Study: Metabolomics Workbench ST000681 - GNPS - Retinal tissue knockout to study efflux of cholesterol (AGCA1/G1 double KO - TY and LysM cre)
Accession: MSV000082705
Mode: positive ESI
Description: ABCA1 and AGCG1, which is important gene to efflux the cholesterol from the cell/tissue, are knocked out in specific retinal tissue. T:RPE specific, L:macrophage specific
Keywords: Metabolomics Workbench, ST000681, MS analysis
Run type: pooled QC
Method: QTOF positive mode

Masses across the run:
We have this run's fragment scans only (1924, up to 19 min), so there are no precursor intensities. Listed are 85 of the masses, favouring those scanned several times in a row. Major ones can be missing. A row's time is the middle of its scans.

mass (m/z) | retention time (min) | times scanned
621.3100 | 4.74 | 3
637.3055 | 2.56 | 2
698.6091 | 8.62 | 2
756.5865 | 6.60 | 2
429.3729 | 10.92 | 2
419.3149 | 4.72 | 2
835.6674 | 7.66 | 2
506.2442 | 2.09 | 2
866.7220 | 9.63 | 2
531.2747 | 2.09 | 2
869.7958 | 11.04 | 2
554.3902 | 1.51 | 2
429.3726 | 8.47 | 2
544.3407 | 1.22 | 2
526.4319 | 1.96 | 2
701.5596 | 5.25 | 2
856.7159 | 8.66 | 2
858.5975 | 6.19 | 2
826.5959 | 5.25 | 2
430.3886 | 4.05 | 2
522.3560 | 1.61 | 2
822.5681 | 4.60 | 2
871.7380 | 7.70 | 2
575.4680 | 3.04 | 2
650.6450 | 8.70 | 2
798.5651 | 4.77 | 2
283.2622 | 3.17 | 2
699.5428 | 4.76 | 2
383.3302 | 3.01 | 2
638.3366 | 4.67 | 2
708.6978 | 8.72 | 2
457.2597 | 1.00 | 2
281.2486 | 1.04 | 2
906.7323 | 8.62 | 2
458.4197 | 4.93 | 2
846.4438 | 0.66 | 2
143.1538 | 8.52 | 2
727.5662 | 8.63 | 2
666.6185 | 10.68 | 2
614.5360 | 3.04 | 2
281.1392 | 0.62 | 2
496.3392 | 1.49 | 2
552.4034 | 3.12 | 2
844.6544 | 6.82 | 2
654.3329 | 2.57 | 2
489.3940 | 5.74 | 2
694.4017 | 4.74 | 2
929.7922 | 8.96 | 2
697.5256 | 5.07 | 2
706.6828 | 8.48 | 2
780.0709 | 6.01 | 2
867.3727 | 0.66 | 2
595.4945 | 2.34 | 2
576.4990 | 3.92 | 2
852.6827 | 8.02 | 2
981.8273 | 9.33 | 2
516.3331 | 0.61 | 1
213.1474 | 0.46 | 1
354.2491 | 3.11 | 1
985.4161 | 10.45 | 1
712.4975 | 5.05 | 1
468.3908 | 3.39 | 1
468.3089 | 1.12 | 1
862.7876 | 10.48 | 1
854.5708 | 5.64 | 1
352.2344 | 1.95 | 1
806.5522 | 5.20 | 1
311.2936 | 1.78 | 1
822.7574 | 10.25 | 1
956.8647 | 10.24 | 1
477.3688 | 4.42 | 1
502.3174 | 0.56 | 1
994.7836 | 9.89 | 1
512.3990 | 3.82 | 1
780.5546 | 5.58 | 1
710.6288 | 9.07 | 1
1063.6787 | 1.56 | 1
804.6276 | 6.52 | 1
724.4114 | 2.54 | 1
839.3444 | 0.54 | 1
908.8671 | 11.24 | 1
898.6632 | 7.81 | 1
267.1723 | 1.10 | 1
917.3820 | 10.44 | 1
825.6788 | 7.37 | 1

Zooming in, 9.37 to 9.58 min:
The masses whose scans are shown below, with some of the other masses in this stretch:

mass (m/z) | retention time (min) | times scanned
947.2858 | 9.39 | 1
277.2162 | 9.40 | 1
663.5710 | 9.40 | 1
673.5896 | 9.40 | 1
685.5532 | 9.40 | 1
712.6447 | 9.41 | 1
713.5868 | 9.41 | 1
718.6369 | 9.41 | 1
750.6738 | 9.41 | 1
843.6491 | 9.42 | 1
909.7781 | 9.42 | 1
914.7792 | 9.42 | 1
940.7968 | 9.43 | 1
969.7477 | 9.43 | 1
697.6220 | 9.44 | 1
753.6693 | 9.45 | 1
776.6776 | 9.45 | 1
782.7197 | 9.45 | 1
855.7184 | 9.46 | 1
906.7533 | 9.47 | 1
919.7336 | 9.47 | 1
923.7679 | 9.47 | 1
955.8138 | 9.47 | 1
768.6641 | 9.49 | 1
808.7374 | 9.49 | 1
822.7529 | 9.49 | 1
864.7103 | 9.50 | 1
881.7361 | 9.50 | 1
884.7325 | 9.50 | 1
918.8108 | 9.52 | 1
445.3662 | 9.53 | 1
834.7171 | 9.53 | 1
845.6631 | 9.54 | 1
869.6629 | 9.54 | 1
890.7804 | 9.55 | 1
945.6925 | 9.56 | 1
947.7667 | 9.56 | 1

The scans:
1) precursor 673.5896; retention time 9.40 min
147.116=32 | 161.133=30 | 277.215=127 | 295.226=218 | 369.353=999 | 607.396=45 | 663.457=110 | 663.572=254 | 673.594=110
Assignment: Tentatively the lipid CE 20:4 (C47H76O2, [M+H]+).
Peak assignments:
277.215 = C18H29O2+
369.353 = C27H45+
673.594 = C47H77O2+ (precursor)

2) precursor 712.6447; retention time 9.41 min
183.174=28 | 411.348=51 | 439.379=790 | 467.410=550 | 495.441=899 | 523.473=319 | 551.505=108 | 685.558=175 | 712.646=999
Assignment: [M+NH4]+ of TG 40:0, C43H82O6 (rule-based lipid annotation).
Peak assignments:
411.348 = C25H47O4+
439.379 = C27H51O4+
467.410 = C29H55O4+
495.441 = C31H59O4+
523.473 = C33H63O4+
551.505 = C35H67O4+
712.646 = C43H86NO6+ (precursor)

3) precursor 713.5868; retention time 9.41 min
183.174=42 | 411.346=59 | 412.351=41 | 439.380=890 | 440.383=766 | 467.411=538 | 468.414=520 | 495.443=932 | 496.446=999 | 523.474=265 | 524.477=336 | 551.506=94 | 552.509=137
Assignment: Tentative formulas, best first: C42H82O6P+ 0.48.

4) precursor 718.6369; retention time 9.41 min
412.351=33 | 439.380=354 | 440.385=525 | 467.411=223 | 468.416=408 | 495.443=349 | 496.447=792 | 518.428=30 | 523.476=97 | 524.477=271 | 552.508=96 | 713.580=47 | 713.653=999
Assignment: Ion formula probably C45H84NO5+.
Peak assignments:
439.380 = C27H51O4+
467.411 = C29H55O4+
495.443 = C31H59O4+

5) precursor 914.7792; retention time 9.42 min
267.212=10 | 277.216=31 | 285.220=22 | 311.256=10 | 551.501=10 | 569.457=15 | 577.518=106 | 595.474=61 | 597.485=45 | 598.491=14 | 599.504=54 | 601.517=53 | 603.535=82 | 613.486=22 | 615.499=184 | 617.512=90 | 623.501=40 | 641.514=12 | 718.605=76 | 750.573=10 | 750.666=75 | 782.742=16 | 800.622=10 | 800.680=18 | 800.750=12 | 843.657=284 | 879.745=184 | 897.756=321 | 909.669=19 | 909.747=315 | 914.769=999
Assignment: Ion formula probably C57H104NO7+.
Peak assignments:
277.216 = C18H29O2+
285.220 = C20H29O+
569.457 = C37H61O4+
577.518 = C37H69O4+
597.485 = C39H65O4+
599.504 = C39H67O4+
601.517 = C39H69O4+
603.535 = C39H71O4+
613.486 = C39H65O5+
615.499 = C39H67O5+
617.512 = C39H69O5+
718.605 = C45H82O6+•
750.666 = C54H86O+•
782.742 = C52H96NO3+
800.680 = C50H90NO6+
879.745 = C57H99O6+ loss of H2O + NH3
897.756 = C57H101O7+ loss of NH3
914.769 = C57H104NO7+ (precursor)

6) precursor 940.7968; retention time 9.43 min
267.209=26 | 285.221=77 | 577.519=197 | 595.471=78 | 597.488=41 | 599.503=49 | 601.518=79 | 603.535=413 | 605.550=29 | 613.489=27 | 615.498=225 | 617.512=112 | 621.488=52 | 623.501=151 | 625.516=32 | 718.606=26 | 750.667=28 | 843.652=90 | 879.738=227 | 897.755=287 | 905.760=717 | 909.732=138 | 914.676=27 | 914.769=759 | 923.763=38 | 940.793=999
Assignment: Ion formula probably C59H106NO7+. This spectrum alone may not be enough to confirm it.
Peak assignments:
285.221 = C20H29O+
577.519 = C37H69O4+
595.471 = C39H63O4+
597.488 = C39H65O4+
599.503 = C39H67O4+
601.518 = C39H69O4+
603.535 = C39H71O4+
615.498 = C39H67O5+
617.512 = C39H69O5+
623.501 = C41H67O4+
625.516 = C41H69O4+
879.738 = C57H99O6+ loss of C2H7NO
897.755 = C57H101O7+ loss of C2H5N
905.760 = C59H101O6+ loss of H2O + NH3
923.763 = C59H103O7+ loss of NH3
940.793 = C59H106NO7+ (precursor)

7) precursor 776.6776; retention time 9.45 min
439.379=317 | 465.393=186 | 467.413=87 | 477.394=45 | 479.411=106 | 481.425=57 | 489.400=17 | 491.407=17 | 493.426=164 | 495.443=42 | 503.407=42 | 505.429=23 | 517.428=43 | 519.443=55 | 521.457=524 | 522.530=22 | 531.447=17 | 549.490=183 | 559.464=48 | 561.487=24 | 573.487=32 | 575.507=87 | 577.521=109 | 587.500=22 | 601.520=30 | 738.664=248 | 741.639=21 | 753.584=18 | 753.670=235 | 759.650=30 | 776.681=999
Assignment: Composition C48H90NO6+; not identified further.
Peak assignments:
439.379 = C27H51O4+
465.393 = C29H53O4+
477.394 = C30H53O4+
479.411 = C30H55O4+
481.425 = C30H57O4+
493.426 = C31H57O4+
495.443 = C31H59O4+
503.407 = C32H55O4+
517.428 = C33H57O4+
519.443 = C33H59O4+
521.457 = C33H61O4+
549.490 = C35H65O4+
561.487 = C36H65O4+
573.487 = C37H65O4+
575.507 = C37H67O4+
577.521 = C37H69O4+
587.500 = C38H67O4+
601.520 = C39H69O4+
738.664 = C45H88NO6+ loss of C3H2
741.639 = C48H85O5+ loss of H2O + NH3
759.650 = C48H87O6+ loss of NH3
776.681 = C48H90NO6+ (precursor)

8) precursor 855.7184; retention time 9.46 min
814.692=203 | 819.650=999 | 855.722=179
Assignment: Ion formula probably C53H95N2O6+. Another ion of the same compound would help confirm this. Much of the strong signal is not assigned to this ion.

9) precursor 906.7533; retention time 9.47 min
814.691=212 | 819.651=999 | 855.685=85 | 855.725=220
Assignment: Ion formula probably C58H100NO6+.
Peak assignments:
814.691 = C51H92NO6+ loss of C7H8
819.651 = C53H87O6+ loss of C5H13N

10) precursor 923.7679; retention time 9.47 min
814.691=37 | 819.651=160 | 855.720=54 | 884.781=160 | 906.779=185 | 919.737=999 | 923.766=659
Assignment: Composition C57H104NaO7+; not identified further. Another ion of the same compound would help confirm this. Much of the strong signal is not assigned to this ion.

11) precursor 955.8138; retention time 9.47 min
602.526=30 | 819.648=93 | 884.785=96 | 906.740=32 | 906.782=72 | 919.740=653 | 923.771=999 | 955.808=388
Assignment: Ion formula probably C59H107N2O7+. Another ion of the same compound would help confirm this.

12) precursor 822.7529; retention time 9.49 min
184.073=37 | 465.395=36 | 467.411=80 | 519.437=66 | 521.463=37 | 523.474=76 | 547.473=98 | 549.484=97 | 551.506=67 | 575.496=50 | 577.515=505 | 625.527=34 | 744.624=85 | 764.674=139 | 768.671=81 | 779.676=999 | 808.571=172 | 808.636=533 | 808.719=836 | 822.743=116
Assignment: triacylglycerol; TG 48:1; C51H96O6; [M+NH4]+.
Peak assignments:
467.411 = C29H55O4+
523.474 = C33H63O4+
549.484 = C35H65O4+
551.506 = C35H67O4+
577.515 = C37H69O4+
764.674 = C47H90NO6+ loss of C4H10

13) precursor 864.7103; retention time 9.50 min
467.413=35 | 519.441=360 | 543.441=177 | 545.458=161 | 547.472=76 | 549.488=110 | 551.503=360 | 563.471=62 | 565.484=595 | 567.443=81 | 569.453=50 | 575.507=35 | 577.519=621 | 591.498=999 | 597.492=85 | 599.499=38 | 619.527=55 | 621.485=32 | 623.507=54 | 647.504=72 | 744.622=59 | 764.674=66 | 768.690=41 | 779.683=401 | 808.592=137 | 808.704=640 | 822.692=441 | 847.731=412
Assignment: Composition C55H94NO6+; not identified further. Likely class: Glycerolipids.
Peak assignments:
519.441 = C33H59O4+
543.441 = C35H59O4+
547.472 = C35H63O4+
549.488 = C35H65O4+
551.503 = C35H67O4+
565.484 = C35H65O5+
567.443 = C37H59O4+
569.453 = C37H61O4+
577.519 = C37H69O4+
591.498 = C37H67O5+
619.527 = C39H71O5+
647.504 = C43H67O4+
744.622 = C50H82NO3+
768.690 = C50H90NO4+ loss of C5H4O2
779.683 = C51H89NO4+•
822.692 = C53H92NO5+ loss of C2H2O

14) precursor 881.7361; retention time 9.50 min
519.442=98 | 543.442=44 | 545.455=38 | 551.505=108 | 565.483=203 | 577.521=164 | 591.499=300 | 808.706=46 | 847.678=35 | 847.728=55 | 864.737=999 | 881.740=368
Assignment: Composition C55H97N2O6+; not identified further. Another ion of the same compound would help confirm this.

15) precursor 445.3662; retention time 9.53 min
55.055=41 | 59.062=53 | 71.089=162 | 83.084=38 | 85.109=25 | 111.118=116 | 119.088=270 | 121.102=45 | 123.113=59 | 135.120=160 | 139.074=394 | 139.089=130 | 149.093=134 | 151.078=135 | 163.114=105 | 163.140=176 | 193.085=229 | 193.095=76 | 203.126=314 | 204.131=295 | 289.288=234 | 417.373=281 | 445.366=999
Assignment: Ion formula probably C29H49O3+. This spectrum alone may not be enough to confirm it.

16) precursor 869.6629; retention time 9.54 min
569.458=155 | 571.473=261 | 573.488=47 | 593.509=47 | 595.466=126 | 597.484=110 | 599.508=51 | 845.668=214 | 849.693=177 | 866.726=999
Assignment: Composition C55H90NaO6+; not identified further. Another ion of the same compound would help confirm this.

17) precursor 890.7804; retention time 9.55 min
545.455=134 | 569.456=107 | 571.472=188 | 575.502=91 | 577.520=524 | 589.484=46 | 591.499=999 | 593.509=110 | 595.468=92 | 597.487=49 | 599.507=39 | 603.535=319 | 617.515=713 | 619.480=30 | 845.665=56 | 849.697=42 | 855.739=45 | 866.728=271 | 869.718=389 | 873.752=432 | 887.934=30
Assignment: Composition C55H104NO7+; not identified further. Likely class: Glycerolipids.
Peak assignments:
545.455 = C35H61O4+
575.502 = C37H67O4+
577.520 = C37H69O4+
589.484 = C37H65O5+
591.499 = C37H67O5+
603.535 = C39H71O4+
617.515 = C39H69O5+
855.739 = C55H99O6+ loss of H2O + NH3
873.752 = C55H101O7+ loss of NH3

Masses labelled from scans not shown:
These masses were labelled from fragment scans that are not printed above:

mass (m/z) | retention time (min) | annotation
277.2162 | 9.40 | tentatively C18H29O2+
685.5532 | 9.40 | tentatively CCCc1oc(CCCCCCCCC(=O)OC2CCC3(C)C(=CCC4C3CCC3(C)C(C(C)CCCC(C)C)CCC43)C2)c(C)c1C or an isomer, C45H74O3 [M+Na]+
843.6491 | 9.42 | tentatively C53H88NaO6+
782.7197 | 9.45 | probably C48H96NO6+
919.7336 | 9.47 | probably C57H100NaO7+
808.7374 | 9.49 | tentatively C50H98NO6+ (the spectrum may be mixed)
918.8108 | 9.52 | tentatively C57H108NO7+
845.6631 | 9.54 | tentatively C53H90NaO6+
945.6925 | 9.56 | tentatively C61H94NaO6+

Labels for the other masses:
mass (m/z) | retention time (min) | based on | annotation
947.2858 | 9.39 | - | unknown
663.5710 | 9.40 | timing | probably [M+H]+ of the molecule that gives 685.5532 (C45H74O3)
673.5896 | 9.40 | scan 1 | tentatively CE 20:4, C47H76O2 [M+H]+
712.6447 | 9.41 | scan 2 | TG 40:0, C43H82O6 [M+NH4]+
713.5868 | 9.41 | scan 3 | unknown
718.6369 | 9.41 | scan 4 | tentatively C45H84NO5+
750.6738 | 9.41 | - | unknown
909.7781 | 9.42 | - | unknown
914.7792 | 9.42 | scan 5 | tentatively C57H104NO7+
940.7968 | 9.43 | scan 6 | tentatively C59H106NO7+
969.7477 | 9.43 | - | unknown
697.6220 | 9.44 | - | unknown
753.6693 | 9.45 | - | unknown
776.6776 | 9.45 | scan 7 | C48H90NO6+
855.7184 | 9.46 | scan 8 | tentatively C53H95N2O6+ (the spectrum may be mixed)
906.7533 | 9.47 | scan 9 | tentatively C58H100NO6+
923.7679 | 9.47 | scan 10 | probably C57H104NaO7+ (the spectrum may be mixed)
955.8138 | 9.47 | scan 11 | tentatively C59H107N2O7+
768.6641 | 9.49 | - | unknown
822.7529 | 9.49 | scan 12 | TG 48:1, C51H96O6 [M+NH4]+
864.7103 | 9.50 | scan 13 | C55H94NO6+
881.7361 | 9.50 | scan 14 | probably C55H97N2O6+
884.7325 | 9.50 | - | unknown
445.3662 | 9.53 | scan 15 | tentatively C29H49O3+
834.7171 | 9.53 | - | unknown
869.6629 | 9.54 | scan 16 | probably C55H90NaO6+
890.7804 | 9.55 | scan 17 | C55H104NO7+
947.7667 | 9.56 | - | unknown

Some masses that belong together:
- At 9.40 min, 2 masses probably come from one molecule, tentatively CCCc1oc(CCCCCCCCC(=O)OC2CCC3(C)C(=CCC4C3CCC3(C)C(C(C)CCCC(C)C)CCC43)C2)c(C)c1C or an isomer (C45H74O3): 685.5532 [M+Na]+ and 663.5710 [M+H]+.